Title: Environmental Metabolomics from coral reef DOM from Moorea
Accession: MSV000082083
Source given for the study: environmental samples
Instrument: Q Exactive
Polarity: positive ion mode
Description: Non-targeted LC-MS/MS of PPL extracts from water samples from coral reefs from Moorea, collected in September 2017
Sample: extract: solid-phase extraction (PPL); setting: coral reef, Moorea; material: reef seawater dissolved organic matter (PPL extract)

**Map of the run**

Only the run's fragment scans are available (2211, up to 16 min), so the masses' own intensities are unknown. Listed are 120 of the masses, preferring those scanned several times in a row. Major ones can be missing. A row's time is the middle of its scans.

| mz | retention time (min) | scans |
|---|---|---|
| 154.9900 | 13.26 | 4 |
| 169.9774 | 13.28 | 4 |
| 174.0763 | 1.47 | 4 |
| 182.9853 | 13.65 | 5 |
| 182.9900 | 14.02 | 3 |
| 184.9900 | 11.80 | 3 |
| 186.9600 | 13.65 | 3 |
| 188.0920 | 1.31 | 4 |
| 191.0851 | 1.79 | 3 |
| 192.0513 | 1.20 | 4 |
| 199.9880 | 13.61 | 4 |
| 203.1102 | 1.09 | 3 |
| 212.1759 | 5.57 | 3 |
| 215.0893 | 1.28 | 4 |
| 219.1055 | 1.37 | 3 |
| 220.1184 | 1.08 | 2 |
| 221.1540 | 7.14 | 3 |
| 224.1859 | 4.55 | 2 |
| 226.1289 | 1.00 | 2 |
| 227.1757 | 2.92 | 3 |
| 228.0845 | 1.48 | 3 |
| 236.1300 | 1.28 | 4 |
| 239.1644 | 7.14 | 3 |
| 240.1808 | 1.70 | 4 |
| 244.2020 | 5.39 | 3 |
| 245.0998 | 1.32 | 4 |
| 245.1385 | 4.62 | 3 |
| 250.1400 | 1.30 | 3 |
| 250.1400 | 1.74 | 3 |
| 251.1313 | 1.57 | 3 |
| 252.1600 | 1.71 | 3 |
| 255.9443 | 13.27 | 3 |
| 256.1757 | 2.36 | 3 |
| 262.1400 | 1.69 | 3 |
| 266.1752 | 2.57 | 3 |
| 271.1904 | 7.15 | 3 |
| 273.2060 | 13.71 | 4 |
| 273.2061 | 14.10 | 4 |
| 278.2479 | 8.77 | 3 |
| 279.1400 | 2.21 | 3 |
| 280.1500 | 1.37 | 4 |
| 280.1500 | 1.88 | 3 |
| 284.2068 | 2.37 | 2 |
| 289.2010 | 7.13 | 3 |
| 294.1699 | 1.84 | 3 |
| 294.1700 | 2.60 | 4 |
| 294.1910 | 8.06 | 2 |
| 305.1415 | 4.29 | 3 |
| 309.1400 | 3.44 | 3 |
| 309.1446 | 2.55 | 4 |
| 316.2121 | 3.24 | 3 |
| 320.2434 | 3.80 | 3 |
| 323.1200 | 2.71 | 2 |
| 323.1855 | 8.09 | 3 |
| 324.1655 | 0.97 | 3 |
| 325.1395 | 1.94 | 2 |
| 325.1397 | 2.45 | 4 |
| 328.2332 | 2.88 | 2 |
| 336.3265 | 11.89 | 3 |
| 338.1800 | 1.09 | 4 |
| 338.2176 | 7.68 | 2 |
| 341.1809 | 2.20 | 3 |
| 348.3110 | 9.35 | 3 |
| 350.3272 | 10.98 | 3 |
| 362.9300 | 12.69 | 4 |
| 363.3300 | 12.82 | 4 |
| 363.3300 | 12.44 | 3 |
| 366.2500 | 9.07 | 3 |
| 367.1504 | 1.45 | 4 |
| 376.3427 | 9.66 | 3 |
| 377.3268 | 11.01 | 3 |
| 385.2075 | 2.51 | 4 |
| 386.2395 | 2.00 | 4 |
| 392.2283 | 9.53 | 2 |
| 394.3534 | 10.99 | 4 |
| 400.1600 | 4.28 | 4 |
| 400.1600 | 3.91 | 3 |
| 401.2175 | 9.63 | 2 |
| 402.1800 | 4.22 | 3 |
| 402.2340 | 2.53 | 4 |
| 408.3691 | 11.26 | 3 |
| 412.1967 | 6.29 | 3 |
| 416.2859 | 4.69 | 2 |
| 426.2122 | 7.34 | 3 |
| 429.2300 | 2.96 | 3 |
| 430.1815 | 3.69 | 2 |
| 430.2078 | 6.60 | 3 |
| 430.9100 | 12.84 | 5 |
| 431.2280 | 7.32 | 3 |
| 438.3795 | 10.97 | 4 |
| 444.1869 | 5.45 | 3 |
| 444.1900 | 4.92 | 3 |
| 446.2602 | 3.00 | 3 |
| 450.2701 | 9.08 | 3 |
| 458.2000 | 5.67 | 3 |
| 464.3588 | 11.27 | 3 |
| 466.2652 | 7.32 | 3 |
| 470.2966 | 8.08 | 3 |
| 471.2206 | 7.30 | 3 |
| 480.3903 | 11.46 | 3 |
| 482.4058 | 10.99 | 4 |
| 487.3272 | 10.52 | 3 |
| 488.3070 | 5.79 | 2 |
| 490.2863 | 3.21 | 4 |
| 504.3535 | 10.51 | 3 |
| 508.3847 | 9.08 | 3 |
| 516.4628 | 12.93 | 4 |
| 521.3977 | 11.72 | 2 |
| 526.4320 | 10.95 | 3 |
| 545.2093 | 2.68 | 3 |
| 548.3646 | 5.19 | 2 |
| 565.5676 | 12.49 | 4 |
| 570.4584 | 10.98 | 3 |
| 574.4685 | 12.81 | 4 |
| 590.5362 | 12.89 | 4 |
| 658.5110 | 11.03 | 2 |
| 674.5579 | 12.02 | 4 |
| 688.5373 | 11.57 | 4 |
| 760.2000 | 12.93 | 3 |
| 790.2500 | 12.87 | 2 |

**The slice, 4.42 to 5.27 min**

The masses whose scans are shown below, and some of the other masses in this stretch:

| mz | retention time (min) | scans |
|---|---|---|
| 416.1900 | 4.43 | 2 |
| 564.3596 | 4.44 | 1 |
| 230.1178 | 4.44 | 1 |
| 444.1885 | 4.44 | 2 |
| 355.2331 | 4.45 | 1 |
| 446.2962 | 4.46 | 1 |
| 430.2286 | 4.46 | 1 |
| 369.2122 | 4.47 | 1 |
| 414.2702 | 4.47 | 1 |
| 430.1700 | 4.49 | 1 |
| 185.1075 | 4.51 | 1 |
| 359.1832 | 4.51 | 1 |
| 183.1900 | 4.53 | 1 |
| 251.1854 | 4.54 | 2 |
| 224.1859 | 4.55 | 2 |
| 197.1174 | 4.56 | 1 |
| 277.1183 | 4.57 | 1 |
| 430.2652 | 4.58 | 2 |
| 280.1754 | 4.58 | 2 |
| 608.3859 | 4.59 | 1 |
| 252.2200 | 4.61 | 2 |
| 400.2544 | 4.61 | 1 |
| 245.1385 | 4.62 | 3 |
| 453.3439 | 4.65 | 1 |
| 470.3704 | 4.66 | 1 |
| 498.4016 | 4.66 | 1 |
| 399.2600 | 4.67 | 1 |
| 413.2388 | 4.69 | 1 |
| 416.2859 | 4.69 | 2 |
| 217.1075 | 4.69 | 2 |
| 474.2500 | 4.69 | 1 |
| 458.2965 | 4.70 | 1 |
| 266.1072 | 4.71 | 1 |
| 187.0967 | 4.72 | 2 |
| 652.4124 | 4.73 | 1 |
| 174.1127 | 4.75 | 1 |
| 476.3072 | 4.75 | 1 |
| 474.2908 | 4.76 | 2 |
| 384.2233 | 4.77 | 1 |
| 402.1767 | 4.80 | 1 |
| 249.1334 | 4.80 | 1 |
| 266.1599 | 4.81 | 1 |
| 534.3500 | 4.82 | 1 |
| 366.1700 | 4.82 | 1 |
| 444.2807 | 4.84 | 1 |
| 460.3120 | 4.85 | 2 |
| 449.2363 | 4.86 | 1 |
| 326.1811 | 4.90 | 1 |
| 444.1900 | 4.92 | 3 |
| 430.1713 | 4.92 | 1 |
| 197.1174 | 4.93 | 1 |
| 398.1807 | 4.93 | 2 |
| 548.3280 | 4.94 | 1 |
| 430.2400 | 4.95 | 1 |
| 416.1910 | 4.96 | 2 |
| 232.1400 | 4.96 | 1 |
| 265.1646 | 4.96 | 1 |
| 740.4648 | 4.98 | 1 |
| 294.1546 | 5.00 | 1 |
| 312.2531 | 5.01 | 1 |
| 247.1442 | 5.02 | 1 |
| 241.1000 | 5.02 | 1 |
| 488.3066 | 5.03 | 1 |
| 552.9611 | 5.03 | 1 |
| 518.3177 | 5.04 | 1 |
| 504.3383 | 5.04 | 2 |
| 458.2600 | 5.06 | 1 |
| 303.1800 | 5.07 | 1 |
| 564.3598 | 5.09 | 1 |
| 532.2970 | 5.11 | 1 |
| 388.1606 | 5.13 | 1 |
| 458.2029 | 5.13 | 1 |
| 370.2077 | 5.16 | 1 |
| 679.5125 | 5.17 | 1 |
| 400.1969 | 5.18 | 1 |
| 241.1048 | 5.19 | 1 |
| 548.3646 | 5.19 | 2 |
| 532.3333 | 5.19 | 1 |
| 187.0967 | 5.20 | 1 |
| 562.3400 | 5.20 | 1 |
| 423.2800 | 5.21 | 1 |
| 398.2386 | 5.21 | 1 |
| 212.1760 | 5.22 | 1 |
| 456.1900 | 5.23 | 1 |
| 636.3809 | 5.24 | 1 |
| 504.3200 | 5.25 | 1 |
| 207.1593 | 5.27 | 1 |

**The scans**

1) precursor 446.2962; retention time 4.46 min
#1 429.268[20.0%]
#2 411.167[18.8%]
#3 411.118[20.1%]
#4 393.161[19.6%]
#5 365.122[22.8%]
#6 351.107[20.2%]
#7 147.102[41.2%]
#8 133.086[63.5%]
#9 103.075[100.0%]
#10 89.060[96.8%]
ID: Ion C19H44NO10+, likely [M+NH4]+ of C19H40O10; structure open.

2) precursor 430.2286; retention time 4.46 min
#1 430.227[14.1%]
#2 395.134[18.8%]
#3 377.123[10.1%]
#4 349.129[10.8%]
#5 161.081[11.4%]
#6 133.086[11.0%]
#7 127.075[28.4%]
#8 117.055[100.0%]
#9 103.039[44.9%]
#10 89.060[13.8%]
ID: Ion C17H36NO11+, likely [M+NH4]+ of C17H32O11; structure open. Estimated probability 0.98.
Fragment ions: 89.060 = C4H9O2+; 103.039 = C4H7O3+; 117.055 = C5H9O3+; 127.075 = C7H11O2+; 133.086 = C6H13O3+; 161.081 = C7H13O4+; 430.227 = C17H36NO11+ precursor
Possible structures for C17H32O11 [M+NH4]+ (probability): COC(=O)COCCOCCOCCOCCOCCOCCOCC(=O)O 0.44; not listed 0.56

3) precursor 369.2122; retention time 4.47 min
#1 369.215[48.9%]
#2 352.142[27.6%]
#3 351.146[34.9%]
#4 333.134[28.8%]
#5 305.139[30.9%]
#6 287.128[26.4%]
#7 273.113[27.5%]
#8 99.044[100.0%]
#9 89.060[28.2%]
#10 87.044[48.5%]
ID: Ion C16H33O9+, likely [M+H]+ of C16H32O9; structure open.

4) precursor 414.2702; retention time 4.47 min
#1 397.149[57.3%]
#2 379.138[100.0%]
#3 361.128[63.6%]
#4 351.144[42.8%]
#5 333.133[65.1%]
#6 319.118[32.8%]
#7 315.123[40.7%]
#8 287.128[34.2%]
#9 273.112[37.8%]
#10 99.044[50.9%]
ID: Composition C18H40NO9+; not identified further. This scan alone may not settle the call. Some main peaks are unassigned, so the spectrum may be mixed.

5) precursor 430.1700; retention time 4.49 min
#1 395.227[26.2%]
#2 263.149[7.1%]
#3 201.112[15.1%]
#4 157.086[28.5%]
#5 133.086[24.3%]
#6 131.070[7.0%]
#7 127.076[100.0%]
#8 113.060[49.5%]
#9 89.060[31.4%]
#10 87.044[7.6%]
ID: Ion C19H28NO10+, likely [M+NH4]+ of C19H24O10; structure open. Estimated probability 0.90.
Fragment ions: 87.044 = C4H7O2+; 89.060 = C4H9O2+; 113.060 = C6H9O2+; 127.076 = C7H11O2+; 131.070 = C6H11O3+; 133.086 = C6H13O3+; 157.086 = C8H13O3+; 201.112 = C10H17O4+; 263.149 = C12H23O6+ (C7H5NO4 lost)

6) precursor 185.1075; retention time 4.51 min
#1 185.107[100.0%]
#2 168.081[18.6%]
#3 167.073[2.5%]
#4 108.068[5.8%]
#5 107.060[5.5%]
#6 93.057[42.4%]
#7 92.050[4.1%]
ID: Composition C12H13N2+; not identified further. Estimated probability 0.99.
Fragment ions: 92.050 = C6H6N+ (C6H7N lost); 93.057 = C6H7N+•; 107.060 = C6H7N2+ (C6H6 lost); 108.068 = C6H8N2+•; 168.081 = C12H10N+ (NH3 lost); 185.107 = C12H13N2+ precursor

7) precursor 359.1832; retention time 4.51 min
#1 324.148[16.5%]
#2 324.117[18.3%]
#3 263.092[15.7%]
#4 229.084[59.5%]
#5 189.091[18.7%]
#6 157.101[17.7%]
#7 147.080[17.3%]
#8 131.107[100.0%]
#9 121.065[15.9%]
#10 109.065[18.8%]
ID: Best ion formula, uncertain: C19H28NaO5+. This scan alone may not settle the call. Estimated probability 0.77.
Fragment ions: 109.065 = C7H9O+; 121.065 = C8H9O+; 131.107 = C7H15O2+; 147.080 = C10H11O+; 157.101 = C12H13+; 189.091 = C12H13O2+ (C7H15NaO3 lost); 229.084 = C12H14NaO3+ (C7H14O2 lost)

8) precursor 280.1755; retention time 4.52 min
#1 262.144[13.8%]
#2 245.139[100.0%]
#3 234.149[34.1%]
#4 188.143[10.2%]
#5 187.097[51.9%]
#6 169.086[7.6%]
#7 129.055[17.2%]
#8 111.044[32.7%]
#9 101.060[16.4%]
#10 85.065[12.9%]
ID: Probably not a sample metabolite as such: magnesium adduct ion, MgC14H26NO3+. Estimated probability 0.67.

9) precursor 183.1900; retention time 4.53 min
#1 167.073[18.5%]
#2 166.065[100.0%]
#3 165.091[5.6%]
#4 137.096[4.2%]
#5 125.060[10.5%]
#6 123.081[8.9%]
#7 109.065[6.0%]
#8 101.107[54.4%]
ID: Unassigned.

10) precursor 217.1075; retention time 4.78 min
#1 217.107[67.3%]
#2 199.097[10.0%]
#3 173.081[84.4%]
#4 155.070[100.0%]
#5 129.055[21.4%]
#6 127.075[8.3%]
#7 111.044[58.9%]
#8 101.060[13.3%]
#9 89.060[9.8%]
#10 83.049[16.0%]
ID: Composition C10H17O5+; not identified further. Possibly formed in the source. Estimated probability 0.99.
Fragment ions: 83.049 = C5H7O+ (C5H10O4 lost); 89.060 = C4H9O2+ (C6H8O3 lost); 101.060 = C5H9O2+ (C5H8O3 lost); 111.044 = C6H7O2+ (C4H10O3 lost); 127.075 = C7H11O2+ (C3H6O3 lost); 129.055 = C6H9O3+ (C4H8O2 lost); 155.070 = C8H11O3+ (C2H6O2 lost); 173.081 = C8H13O4+ (C2H4O lost); 199.097 = C10H15O4+ (H2O lost); 217.107 = C10H17O5+ precursor

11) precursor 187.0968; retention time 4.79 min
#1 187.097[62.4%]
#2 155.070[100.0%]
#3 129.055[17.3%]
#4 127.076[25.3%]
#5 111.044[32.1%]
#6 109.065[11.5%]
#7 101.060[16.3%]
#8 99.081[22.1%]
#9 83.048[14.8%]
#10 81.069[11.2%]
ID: Composition C9H15O4+; not identified further. Estimated probability 1.00.
Fragment ions: 81.069 = C6H9+ (C3H6O4 lost); 83.048 = C5H7O+ (C4H8O3 lost); 99.081 = C6H11O+ (C3H4O3 lost); 101.060 = C5H9O2+ (C4H6O2 lost); 109.065 = C7H9O+ (C2H6O3 lost); 111.044 = C6H7O2+ (C3H8O2 lost); 127.076 = C7H11O2+ (C2H4O2 lost); 129.055 = C6H9O3+ (C3H6O lost); 155.070 = C8H11O3+ (CH4O lost); 187.097 = C9H15O4+ precursor

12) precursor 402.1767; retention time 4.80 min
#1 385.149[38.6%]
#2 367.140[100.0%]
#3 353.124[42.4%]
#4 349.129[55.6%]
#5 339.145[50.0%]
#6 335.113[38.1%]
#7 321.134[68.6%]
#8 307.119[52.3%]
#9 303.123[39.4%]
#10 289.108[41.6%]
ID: Ion C18H28NO9+, likely [M+NH4]+ of C18H24O9; structure open. Estimated probability 0.98.
Fragment ions: 289.108 = C16H17O5+; 303.123 = C17H19O5+; 307.119 = C16H19O6+; 321.134 = C17H21O6+; 335.113 = C17H19O7+; 339.145 = C17H23O7+ (CH5NO2 lost); 349.129 = C18H21O7+ (2 H2O + NH3 lost); 353.124 = C17H21O8+; 367.140 = C18H23O8+ (H2O + NH3 lost); 385.149 = C18H25O9+ (NH3 lost)

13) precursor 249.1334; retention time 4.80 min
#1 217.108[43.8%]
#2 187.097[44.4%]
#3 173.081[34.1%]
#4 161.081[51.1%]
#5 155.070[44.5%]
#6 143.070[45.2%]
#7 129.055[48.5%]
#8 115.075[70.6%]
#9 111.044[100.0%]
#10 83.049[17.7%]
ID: Ion C11H21O6+, likely [M+H]+ of C11H20O6; structure open. Estimated probability 0.99.
Fragment ions: 83.049 = C5H7O+ (C6H14O5 lost); 111.044 = C6H7O2+; 115.075 = C6H11O2+ (C5H10O4 lost); 129.055 = C6H9O3+ (C5H12O3 lost); 143.070 = C7H11O3+ (C4H10O3 lost); 155.070 = C8H11O3+; 161.081 = C7H13O4+ (C4H8O2 lost); 173.081 = C8H13O4+ (C3H8O2 lost); 187.097 = C9H15O4+ (C2H6O2 lost); 217.108 = C10H17O5+ (CH4O lost)
Possible structures for C11H20O6 [M+H]+ (probability): 6-O-[2-(2-hydroxyethoxy)ethyl] 1-O-methyl hexanedioate, COC(=O)CCCCC(=O)OCCOCCO (in silico) 0.13; O=C(O)CCCCCC(=O)OCCOCCO (in silico) 0.04; not listed 0.83

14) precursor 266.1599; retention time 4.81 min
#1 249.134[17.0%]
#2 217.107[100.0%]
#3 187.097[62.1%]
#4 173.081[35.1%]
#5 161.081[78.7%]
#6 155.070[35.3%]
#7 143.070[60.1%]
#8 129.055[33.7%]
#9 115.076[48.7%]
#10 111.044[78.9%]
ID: Elutes with scan 13, and together they fit one molecule, C11H20O6, as [M+H]+ there and [M+NH4]+ here. That would make the ion C11H24NO6+.
Fragment ions: 111.044 = C6H7O2+; 115.076 = C6H11O2+ (C5H13NO4 lost); 129.055 = C6H9O3+; 143.070 = C7H11O3+; 155.070 = C8H11O3+; 161.081 = C7H13O4+ (C4H11NO2 lost); 173.081 = C8H13O4+; 187.097 = C9H15O4+; 217.107 = C10H17O5+; 249.134 = C11H21O6+ (NH3 lost)
Possible structures for C11H20O6 [M+NH4]+ (probability): 6-O-[2-(2-hydroxyethoxy)ethyl] 1-O-methyl hexanedioate, COC(=O)CCCCC(=O)OCCOCCO (in silico) 0.15; O=C(O)CCCCCC(=O)OCCOCCO (in silico) 0.03; not listed 0.82

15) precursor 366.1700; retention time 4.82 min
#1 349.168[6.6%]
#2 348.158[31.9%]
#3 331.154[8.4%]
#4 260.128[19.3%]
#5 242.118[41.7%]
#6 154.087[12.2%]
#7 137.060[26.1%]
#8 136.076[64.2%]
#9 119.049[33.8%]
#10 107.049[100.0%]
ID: Composition C22H24NO4+; not identified further. Estimated probability 1.00.
Fragment ions: 107.049 = C7H7O+; 119.049 = C8H7O+; 136.076 = C8H10NO+; 137.060 = C8H9O2+; 154.087 = C8H12NO2+; 242.118 = C15H16NO2+ (C7H8O2 lost); 260.128 = C15H18NO3+ (C7H6O lost)

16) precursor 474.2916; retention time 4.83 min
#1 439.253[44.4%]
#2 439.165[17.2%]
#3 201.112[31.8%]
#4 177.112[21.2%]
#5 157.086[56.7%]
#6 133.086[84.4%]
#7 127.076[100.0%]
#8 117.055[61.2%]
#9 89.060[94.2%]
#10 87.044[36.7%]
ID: Ion C20H44NO11+, likely [M+NH4]+ of C20H40O11; structure open. Estimated probability 0.93.
Fragment ions: 87.044 = C4H7O2+; 89.060 = C4H9O2+; 117.055 = C5H9O3+; 127.076 = C7H11O2+; 133.086 = C6H13O3+; 157.086 = C8H13O3+; 177.112 = C8H17O4+; 201.112 = C10H17O4+

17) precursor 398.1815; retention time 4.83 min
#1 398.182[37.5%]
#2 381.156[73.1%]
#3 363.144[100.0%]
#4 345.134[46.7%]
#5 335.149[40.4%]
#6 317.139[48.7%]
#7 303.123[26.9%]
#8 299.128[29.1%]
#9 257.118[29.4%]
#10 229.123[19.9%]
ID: Ion C19H28NO8+, likely [M+NH4]+ of C19H24O8; structure open. Estimated probability 0.99.
Fragment ions: 229.123 = C15H17O2+ (C4H11NO6 lost); 257.118 = C16H17O3+; 299.128 = C18H19O4+; 303.123 = C17H19O5+; 317.139 = C18H21O5+; 335.149 = C18H23O6+ (CH5NO2 lost); 345.134 = C19H21O6+ (2 H2O + NH3 lost); 363.144 = C19H23O7+ (H2O + NH3 lost); 381.156 = C19H25O8+ (NH3 lost); 398.182 = C19H28NO8+ precursor

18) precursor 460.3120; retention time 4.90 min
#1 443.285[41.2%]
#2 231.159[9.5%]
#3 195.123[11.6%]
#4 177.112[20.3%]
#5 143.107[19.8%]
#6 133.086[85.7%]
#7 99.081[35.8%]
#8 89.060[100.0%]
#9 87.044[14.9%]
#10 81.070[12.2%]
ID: Ion C20H46NO10+, likely [M+NH4]+ of C20H42O10; structure open. Estimated probability 1.00. Likely class: Organooxygen compounds.
Fragment ions: 81.070 = C6H9+; 87.044 = C4H7O2+; 89.060 = C4H9O2+; 99.081 = C6H11O+; 133.086 = C6H13O3+; 143.107 = C8H15O2+; 177.112 = C8H17O4+; 195.123 = C8H19O5+; 231.159 = C12H23O4+; 443.285 = C20H43O10+ (NH3 lost)

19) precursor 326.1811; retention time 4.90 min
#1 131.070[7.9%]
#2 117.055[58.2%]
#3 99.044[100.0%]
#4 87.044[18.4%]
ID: Ion C13H28NO8+, likely [M+NH4]+ of C13H24O8; structure open. Estimated probability 0.98. Likely class: Carboxylic acids and derivatives.
Fragment ions: 87.044 = C4H7O2+; 99.044 = C5H7O2+; 117.055 = C5H9O3+; 131.070 = C6H11O3+ (C7H17NO5 lost)
Possible structures for C13H24O8 [M+NH4]+ (probability): COC(=O)CCOCCOCCOCCOCCC(=O)O 0.26; COC(=O)CCOCCOCCOCCOCC(=O)OC 0.16; not listed 0.58

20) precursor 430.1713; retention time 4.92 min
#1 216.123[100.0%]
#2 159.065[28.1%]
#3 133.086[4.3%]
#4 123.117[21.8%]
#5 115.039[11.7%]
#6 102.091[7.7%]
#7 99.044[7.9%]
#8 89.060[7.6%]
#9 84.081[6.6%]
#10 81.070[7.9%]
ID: Composition C19H28NO10+; not identified further. Estimated probability 0.99.
Fragment ions: 81.070 = C6H9+; 89.060 = C4H9O2+; 99.044 = C5H7O2+; 115.039 = C5H7O3+; 123.117 = C9H15+; 133.086 = C6H13O3+; 159.065 = C7H11O4+; 216.123 = C10H18NO4+

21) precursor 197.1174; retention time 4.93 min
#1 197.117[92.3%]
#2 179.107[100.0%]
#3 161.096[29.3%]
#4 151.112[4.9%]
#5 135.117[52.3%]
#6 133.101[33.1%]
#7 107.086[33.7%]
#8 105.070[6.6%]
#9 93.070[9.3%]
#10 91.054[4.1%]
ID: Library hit: Loliolide; C11H16O3; [M+H]+; CC1(C)CC(O)CC2(C)OC(=O)C=C12.
Fragment ions: 91.054 = C7H7+ (C4H10O3 lost); 93.070 = C7H9+ (C4H8O3 lost); 105.070 = C8H9+ (C3H8O3 lost); 107.086 = C8H11+ (C3H6O3 lost); 133.101 = C10H13+ (CH2O2 + H2O lost); 135.117 = C10H15+ (CH2O3 lost); 151.112 = C10H15O+ (CH2O2 lost); 161.096 = C11H13O+ (2 H2O lost); 179.107 = C11H15O2+ (H2O lost); 197.117 = C11H17O3+ precursor

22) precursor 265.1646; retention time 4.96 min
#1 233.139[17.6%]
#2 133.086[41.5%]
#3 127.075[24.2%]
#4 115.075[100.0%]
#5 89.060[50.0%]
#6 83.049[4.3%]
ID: Composition C12H25O6+; not identified further. Estimated probability 1.00.
Fragment ions: 83.049 = C5H7O+; 89.060 = C4H9O2+ (C8H16O4 lost); 115.075 = C6H11O2+ (C6H14O4 lost); 127.075 = C7H11O2+; 133.086 = C6H13O3+ (C6H12O3 lost); 233.139 = C11H21O5+ (CH4O lost)

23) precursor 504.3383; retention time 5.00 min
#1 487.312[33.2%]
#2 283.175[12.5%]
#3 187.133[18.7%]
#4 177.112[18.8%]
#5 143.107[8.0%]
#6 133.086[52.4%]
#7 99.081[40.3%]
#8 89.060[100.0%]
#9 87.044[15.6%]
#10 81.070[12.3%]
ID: Ion C22H50NO11+, likely [M+NH4]+ of C22H46O11; structure open. Estimated probability 0.99. Likely class: Organooxygen compounds.
Fragment ions: 81.070 = C6H9+; 87.044 = C4H7O2+; 89.060 = C4H9O2+; 99.081 = C6H11O+; 133.086 = C6H13O3+; 143.107 = C8H15O2+; 177.112 = C8H17O4+; 187.133 = C10H19O3+; 283.175 = C12H27O7+; 487.312 = C22H47O11+ (NH3 lost)

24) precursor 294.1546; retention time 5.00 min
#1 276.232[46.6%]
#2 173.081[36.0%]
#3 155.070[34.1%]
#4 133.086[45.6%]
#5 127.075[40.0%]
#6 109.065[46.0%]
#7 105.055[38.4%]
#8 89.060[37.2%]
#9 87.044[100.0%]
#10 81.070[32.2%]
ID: Composition C12H24NO7+; not identified further. Another ion of the same compound would help confirm this. Estimated probability 0.91.
Fragment ions: 81.070 = C6H9+; 87.044 = C4H7O2+; 89.060 = C4H9O2+; 105.055 = C4H9O3+ (C8H15NO4 lost); 109.065 = C7H9O+; 127.075 = C7H11O2+ (C5H13NO5 lost); 133.086 = C6H13O3+ (C6H11NO4 lost); 155.070 = C8H11O3+; 173.081 = C8H13O4+ (C4H11NO3 lost)

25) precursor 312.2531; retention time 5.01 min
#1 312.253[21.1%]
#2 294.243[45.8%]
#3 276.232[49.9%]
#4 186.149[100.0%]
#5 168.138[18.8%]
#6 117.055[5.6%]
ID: Ion C18H34NO3+, likely [M+H]+ of C18H33NO3; structure open. Estimated probability 0.87.
Fragment ions: 117.055 = C5H9O3+ (C13H25N lost); 168.138 = C10H18NO+ (C8H16O2 lost); 186.149 = C10H20NO2+ (C8H14O lost); 276.232 = C18H30NO+ (2 H2O lost); 294.243 = C18H32NO2+ (H2O lost); 312.253 = C18H34NO3+ precursor

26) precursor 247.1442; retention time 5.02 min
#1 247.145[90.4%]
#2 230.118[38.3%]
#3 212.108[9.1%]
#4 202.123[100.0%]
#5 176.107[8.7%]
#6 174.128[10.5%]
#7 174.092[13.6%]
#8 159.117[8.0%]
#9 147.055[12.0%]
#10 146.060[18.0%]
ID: Composition C14H19N2O2+; not identified further. Estimated probability 1.00.
Fragment ions: 146.060 = C9H8NO+ (C5H11NO lost); 147.055 = C8H7N2O+ (C6H12O lost); 159.117 = C12H15+ (C2H4N2O2 lost); 174.092 = C11H12NO+ (C3H7NO lost); 174.128 = C12H16N+ (C2H3NO2 lost); 176.107 = C11H14NO+ (C3H5NO lost); 202.123 = C13H16NO+ (CH3NO lost); 212.108 = C14H14NO+ (H2O + NH3 lost); 230.118 = C14H16NO2+ (NH3 lost); 247.145 = C14H19N2O2+ precursor

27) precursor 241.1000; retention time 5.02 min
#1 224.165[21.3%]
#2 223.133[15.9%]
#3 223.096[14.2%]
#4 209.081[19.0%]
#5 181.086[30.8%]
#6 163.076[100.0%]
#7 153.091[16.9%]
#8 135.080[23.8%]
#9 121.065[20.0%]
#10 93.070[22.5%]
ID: Fragments with one fitting formula: 153.091 C9H13O2+, 135.080 C9H11O+, 121.065 C8H9O+, 93.070 C7H9+.

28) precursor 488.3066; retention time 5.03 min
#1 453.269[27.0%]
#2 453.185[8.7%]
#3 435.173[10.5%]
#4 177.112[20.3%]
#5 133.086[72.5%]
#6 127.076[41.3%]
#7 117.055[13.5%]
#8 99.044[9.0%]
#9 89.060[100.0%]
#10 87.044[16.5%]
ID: Ion C21H46NO11+, likely [M+NH4]+ of C21H42O11; structure open. Estimated probability 0.99.
Fragment ions: 87.044 = C4H7O2+; 89.060 = C4H9O2+; 99.044 = C5H7O2+; 117.055 = C5H9O3+; 127.076 = C7H11O2+; 133.086 = C6H13O3+; 177.112 = C8H17O4+; 453.269 = C21H41O10+ (H2O + NH3 lost)

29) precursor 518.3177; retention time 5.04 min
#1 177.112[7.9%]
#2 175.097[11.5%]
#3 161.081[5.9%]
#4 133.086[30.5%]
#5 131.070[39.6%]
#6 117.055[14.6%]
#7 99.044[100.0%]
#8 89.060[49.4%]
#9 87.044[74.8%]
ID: Ion C22H48NO12+, likely [M+NH4]+ of C22H44O12; structure open. Estimated probability 0.99. Likely class: Carboxylic acids and derivatives.
Fragment ions: 87.044 = C4H7O2+; 89.060 = C4H9O2+; 99.044 = C5H7O2+; 117.055 = C5H9O3+; 131.070 = C6H11O3+; 133.086 = C6H13O3+; 161.081 = C7H13O4+; 175.097 = C8H15O4+; 177.112 = C8H17O4+
Possible structures for C22H44O12 [M+NH4]+ (probability): COC(=O)CCOCCOCCOCCOCCOCCOCCOCCOCCOCCO 0.47; COCCOCCOCCOCCOCCOCCOCCOCCOCCOCCC(=O)O 0.04; not listed 0.49

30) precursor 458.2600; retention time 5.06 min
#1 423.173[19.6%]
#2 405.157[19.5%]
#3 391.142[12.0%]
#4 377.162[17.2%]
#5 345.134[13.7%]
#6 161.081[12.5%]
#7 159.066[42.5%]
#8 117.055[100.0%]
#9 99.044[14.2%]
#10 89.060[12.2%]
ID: Ion C19H40NO11+, likely [M+NH4]+ of C19H36O11; structure open. Estimated probability 0.99.
Fragment ions: 89.060 = C4H9O2+; 99.044 = C5H7O2+; 117.055 = C5H9O3+; 159.066 = C7H11O4+; 161.081 = C7H13O4+
Possible structures (probability): COC(=O)CCOCCOCCOCCOCCOCCOCCOCC(=O)OC as [M+NH4]+ 0.05; COC(=O)COCCOCCOCCOCCOCCOCCOCCOC(C)=O as [M+NH4]+ 0.04; NOCCOCCOCCOCCOCCOCCOCCOCCOCCC(=O)O as [M+H]+ 0.03; not listed 0.88

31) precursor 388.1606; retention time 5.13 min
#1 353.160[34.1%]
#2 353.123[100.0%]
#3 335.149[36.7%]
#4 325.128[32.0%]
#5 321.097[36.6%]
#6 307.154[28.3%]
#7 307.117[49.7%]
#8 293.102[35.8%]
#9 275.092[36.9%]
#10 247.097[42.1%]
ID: Ion C17H26NO9+, likely [M+NH4]+ of C17H22O9; structure open. Estimated probability 0.98. Likely class: Prenol lipids.
Fragment ions: 247.097 = C14H15O4+; 275.092 = C15H15O5+; 293.102 = C15H17O6+; 307.117 = C16H19O6+; 321.097 = C16H17O7+; 325.128 = C16H21O7+ (CH5NO2 lost); 353.123 = C17H21O8+ (H2O + NH3 lost)

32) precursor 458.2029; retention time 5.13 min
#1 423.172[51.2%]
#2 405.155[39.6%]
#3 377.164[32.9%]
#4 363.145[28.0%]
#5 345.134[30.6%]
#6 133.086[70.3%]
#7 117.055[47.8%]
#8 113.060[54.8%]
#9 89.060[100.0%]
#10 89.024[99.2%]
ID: Ion C21H32NO10+, likely [M+NH4]+ of C21H28O10; structure open. Estimated probability 0.98.
Fragment ions: 89.024 = C3H5O3+; 89.060 = C4H9O2+; 113.060 = C6H9O2+; 117.055 = C5H9O3+; 133.086 = C6H13O3+; 345.134 = C19H21O6+; 363.145 = C19H23O7+; 405.155 = C21H25O8+ (2 H2O + NH3 lost)

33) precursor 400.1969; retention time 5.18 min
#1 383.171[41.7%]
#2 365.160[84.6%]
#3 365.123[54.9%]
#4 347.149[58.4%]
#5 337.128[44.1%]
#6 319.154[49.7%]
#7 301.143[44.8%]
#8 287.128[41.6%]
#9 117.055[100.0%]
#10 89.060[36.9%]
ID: Ion C19H30NO8+, likely [M+NH4]+ of C19H26O8; structure open. Estimated probability 0.97.
Fragment ions: 89.060 = C4H9O2+; 117.055 = C5H9O3+; 287.128 = C17H19O4+; 301.143 = C18H21O4+; 319.154 = C18H23O5+; 337.128 = C17H21O7+; 347.149 = C19H23O6+ (2 H2O + NH3 lost); 365.160 = C19H25O7+ (H2O + NH3 lost); 383.171 = C19H27O8+ (NH3 lost)

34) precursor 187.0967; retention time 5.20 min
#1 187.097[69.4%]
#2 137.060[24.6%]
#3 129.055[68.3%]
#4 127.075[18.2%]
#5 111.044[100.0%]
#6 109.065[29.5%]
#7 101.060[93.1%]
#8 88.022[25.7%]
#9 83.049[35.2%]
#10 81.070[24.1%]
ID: Composition C9H15O4+; not identified further. Estimated probability 0.99.
Fragment ions: 81.070 = C6H9+ (C3H6O4 lost); 83.049 = C5H7O+ (C4H8O3 lost); 101.060 = C5H9O2+ (C4H6O2 lost); 109.065 = C7H9O+ (C2H6O3 lost); 111.044 = C6H7O2+ (C3H8O2 lost); 127.075 = C7H11O2+ (C2H4O2 lost); 129.055 = C6H9O3+ (C3H6O lost); 137.060 = C8H9O2+; 187.097 = C9H15O4+ precursor

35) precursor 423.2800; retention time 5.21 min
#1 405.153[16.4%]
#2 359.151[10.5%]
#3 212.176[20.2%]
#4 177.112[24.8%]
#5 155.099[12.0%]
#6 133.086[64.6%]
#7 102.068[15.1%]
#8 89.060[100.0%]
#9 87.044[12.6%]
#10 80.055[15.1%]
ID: Fragments with one fitting formula: 133.086 C6H13O3+, 89.060 C4H9O2+, 87.044 C4H7O2+. Often a marker: 133.086 (polyethylene glycol unit), 89.060 (polyethylene glycol unit); isomers are possible.

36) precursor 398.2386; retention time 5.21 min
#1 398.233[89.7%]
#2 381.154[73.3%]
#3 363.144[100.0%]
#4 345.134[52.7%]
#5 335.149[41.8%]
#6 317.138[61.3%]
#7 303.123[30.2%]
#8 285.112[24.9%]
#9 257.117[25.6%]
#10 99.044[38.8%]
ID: Fragments with one fitting formula: 99.044 C5H7O2+.

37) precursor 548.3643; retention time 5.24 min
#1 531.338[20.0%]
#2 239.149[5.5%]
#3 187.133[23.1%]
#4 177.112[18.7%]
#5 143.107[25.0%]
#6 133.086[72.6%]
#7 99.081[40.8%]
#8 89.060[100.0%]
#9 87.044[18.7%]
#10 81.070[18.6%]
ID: Ion C24H54NO12+, likely [M+NH4]+ of C24H50O12; structure open. Estimated probability 0.99. Likely class: Organooxygen compounds.
Fragment ions: 81.070 = C6H9+; 87.044 = C4H7O2+; 89.060 = C4H9O2+; 99.081 = C6H11O+; 133.086 = C6H13O3+; 143.107 = C8H15O2+; 177.112 = C8H17O4+; 187.133 = C10H19O3+; 239.149 = C10H23O6+; 531.338 = C24H51O12+ (NH3 lost)

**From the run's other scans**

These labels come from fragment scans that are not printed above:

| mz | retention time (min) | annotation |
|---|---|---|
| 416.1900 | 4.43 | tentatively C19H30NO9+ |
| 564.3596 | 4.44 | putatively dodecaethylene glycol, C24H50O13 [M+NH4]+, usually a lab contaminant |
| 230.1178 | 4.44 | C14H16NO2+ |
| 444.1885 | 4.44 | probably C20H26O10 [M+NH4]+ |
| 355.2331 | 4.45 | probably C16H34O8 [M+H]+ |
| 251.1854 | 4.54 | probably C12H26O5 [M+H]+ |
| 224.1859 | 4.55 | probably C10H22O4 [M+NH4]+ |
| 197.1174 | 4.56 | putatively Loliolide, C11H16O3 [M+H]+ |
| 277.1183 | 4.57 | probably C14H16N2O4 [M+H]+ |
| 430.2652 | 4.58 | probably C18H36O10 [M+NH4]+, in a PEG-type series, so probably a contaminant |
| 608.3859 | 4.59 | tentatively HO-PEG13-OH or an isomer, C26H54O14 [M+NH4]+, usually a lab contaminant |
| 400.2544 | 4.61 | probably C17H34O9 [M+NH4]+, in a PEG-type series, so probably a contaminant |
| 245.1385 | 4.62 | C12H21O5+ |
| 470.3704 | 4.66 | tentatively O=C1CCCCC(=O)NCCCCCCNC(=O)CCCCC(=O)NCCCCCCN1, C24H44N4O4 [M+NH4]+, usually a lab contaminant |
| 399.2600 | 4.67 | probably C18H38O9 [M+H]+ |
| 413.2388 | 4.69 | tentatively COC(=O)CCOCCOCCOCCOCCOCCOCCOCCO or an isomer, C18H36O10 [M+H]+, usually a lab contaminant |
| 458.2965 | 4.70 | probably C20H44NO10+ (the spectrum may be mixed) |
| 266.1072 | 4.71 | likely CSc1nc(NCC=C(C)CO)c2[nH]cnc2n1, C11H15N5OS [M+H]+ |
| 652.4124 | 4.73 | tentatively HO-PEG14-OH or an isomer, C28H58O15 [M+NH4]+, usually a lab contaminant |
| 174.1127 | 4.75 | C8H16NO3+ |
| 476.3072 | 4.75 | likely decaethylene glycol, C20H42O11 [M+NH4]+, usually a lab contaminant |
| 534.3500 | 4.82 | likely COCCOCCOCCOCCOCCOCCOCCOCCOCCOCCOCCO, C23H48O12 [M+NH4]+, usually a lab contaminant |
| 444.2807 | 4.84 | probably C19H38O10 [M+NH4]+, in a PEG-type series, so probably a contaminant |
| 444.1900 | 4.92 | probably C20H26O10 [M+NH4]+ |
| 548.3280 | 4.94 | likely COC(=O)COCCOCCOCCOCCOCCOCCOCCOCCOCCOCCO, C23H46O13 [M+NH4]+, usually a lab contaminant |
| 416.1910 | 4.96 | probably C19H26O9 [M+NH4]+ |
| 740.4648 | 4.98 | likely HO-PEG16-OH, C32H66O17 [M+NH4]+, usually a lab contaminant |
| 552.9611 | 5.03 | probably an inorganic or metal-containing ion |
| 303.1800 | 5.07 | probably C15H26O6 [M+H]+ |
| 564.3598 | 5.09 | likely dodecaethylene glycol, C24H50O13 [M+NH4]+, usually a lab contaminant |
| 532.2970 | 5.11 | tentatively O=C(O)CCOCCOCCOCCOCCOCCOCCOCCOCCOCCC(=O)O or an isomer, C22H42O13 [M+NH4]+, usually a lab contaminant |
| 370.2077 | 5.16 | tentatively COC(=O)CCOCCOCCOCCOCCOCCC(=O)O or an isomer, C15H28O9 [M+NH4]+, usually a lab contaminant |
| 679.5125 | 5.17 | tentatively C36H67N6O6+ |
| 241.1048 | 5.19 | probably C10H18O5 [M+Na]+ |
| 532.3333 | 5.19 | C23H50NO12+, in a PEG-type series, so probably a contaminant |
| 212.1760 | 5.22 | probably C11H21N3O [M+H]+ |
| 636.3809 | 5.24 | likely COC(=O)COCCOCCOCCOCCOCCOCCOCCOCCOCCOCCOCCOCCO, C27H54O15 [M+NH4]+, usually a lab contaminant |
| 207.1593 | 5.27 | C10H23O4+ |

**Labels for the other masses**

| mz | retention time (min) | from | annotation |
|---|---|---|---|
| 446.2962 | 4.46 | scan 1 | probably C19H40O10 [M+NH4]+ |
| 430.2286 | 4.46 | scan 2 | probably C17H32O11 [M+NH4]+ |
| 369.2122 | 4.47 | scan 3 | probably C16H32O9 [M+H]+, in a PEG-type series, so probably a contaminant |
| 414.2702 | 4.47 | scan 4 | probably C18H40NO9+ (the spectrum may be mixed) |
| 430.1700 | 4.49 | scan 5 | probably C19H24O10 [M+NH4]+ |
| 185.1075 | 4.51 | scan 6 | C12H13N2+ |
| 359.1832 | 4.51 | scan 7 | tentatively C19H28NaO5+ |
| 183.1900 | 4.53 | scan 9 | no label |
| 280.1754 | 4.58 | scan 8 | probably a magnesium adduct ion |
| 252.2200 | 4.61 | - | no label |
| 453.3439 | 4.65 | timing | probably [M+H]+ of the molecule that gives 470.3704 (tentatively O=C1CCCCC(=O)NCCCCCCNC(=O)CCCCC(=O)NCCCCCCN1), usually a lab contaminant |
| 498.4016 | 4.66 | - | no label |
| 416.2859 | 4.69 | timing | probably [M+NH4]+ of the molecule that gives 399.2600 (C18H38O9) |
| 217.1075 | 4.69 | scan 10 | C10H17O5+ |
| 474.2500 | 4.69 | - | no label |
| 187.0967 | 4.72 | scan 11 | C9H15O4+ |
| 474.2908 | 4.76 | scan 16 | probably C20H40O11 [M+NH4]+, in a PEG-type series, so probably a contaminant |
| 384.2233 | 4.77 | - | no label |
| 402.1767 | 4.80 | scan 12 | probably C18H24O9 [M+NH4]+ |
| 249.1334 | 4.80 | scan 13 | probably C11H20O6 [M+H]+ |
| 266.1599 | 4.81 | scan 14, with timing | probably [M+NH4]+ of the molecule that gives 249.1334 (C11H20O6) |
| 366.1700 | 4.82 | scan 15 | C22H24NO4+ |
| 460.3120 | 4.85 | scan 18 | probably C20H42O10 [M+NH4]+, in a PEG-type series, so probably a contaminant |
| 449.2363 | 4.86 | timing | probably [M+Na]+ of the molecule that gives 444.2807 (C19H38O10), in a PEG-type series, so probably a contaminant |
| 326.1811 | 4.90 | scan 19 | probably C13H24O8 [M+NH4]+, in a PEG-type series, so probably a contaminant |
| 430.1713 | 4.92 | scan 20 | C19H28NO10+ |
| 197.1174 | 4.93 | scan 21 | putatively Loliolide, C11H16O3 [M+H]+ |
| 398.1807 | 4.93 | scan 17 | probably C19H24O8 [M+NH4]+ |
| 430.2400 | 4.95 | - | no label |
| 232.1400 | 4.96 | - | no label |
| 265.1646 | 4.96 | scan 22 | C12H25O6+ |
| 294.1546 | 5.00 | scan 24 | probably C12H24NO7+ |
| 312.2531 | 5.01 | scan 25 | probably C18H33NO3 [M+H]+ |
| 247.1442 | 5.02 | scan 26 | C14H19N2O2+ |
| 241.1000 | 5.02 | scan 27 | no label |
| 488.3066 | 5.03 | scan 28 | probably C21H42O11 [M+NH4]+, in a PEG-type series, so probably a contaminant |
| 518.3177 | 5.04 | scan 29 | probably C22H44O12 [M+NH4]+, in a PEG-type series, so probably a contaminant |
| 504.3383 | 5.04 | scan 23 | probably C22H46O11 [M+NH4]+, in a PEG-type series, so probably a contaminant |
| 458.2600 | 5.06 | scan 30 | probably C19H36O11 [M+NH4]+, in a PEG-type series, so probably a contaminant |
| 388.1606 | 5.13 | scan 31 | probably C17H22O9 [M+NH4]+ |
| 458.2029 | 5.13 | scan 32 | probably C21H28O10 [M+NH4]+ |
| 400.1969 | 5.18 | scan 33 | probably C19H26O8 [M+NH4]+ |
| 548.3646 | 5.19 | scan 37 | probably C24H50O12 [M+NH4]+, in a PEG-type series, so probably a contaminant |
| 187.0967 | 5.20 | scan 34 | C9H15O4+ |
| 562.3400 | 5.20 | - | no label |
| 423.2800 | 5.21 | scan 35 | no label |
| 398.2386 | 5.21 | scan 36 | no label |
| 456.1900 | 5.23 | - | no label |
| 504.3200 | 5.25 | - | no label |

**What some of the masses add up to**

- At 4.66 min, 2 masses probably come from one molecule, tentatively O=C1CCCCC(=O)NCCCCCCNC(=O)CCCCC(=O)NCCCCCCN1 (C24H44N4O4), usually a lab contaminant: 470.3704 [M+NH4]+ and 453.3439 [M+H]+.
- At 4.67 min, 2 masses probably come from one molecule, C18H38O9: 399.2600 [M+H]+ and 416.2859 [M+NH4]+.
- At 4.80 min, 2 masses probably come from one molecule, C11H20O6: 249.1334 [M+H]+ and 266.1599 [M+NH4]+.
- At 4.84 min, 2 masses probably come from one molecule, C19H38O10, in a PEG-type series, so probably a contaminant: 444.2807 [M+NH4]+ and 449.2363 [M+Na]+.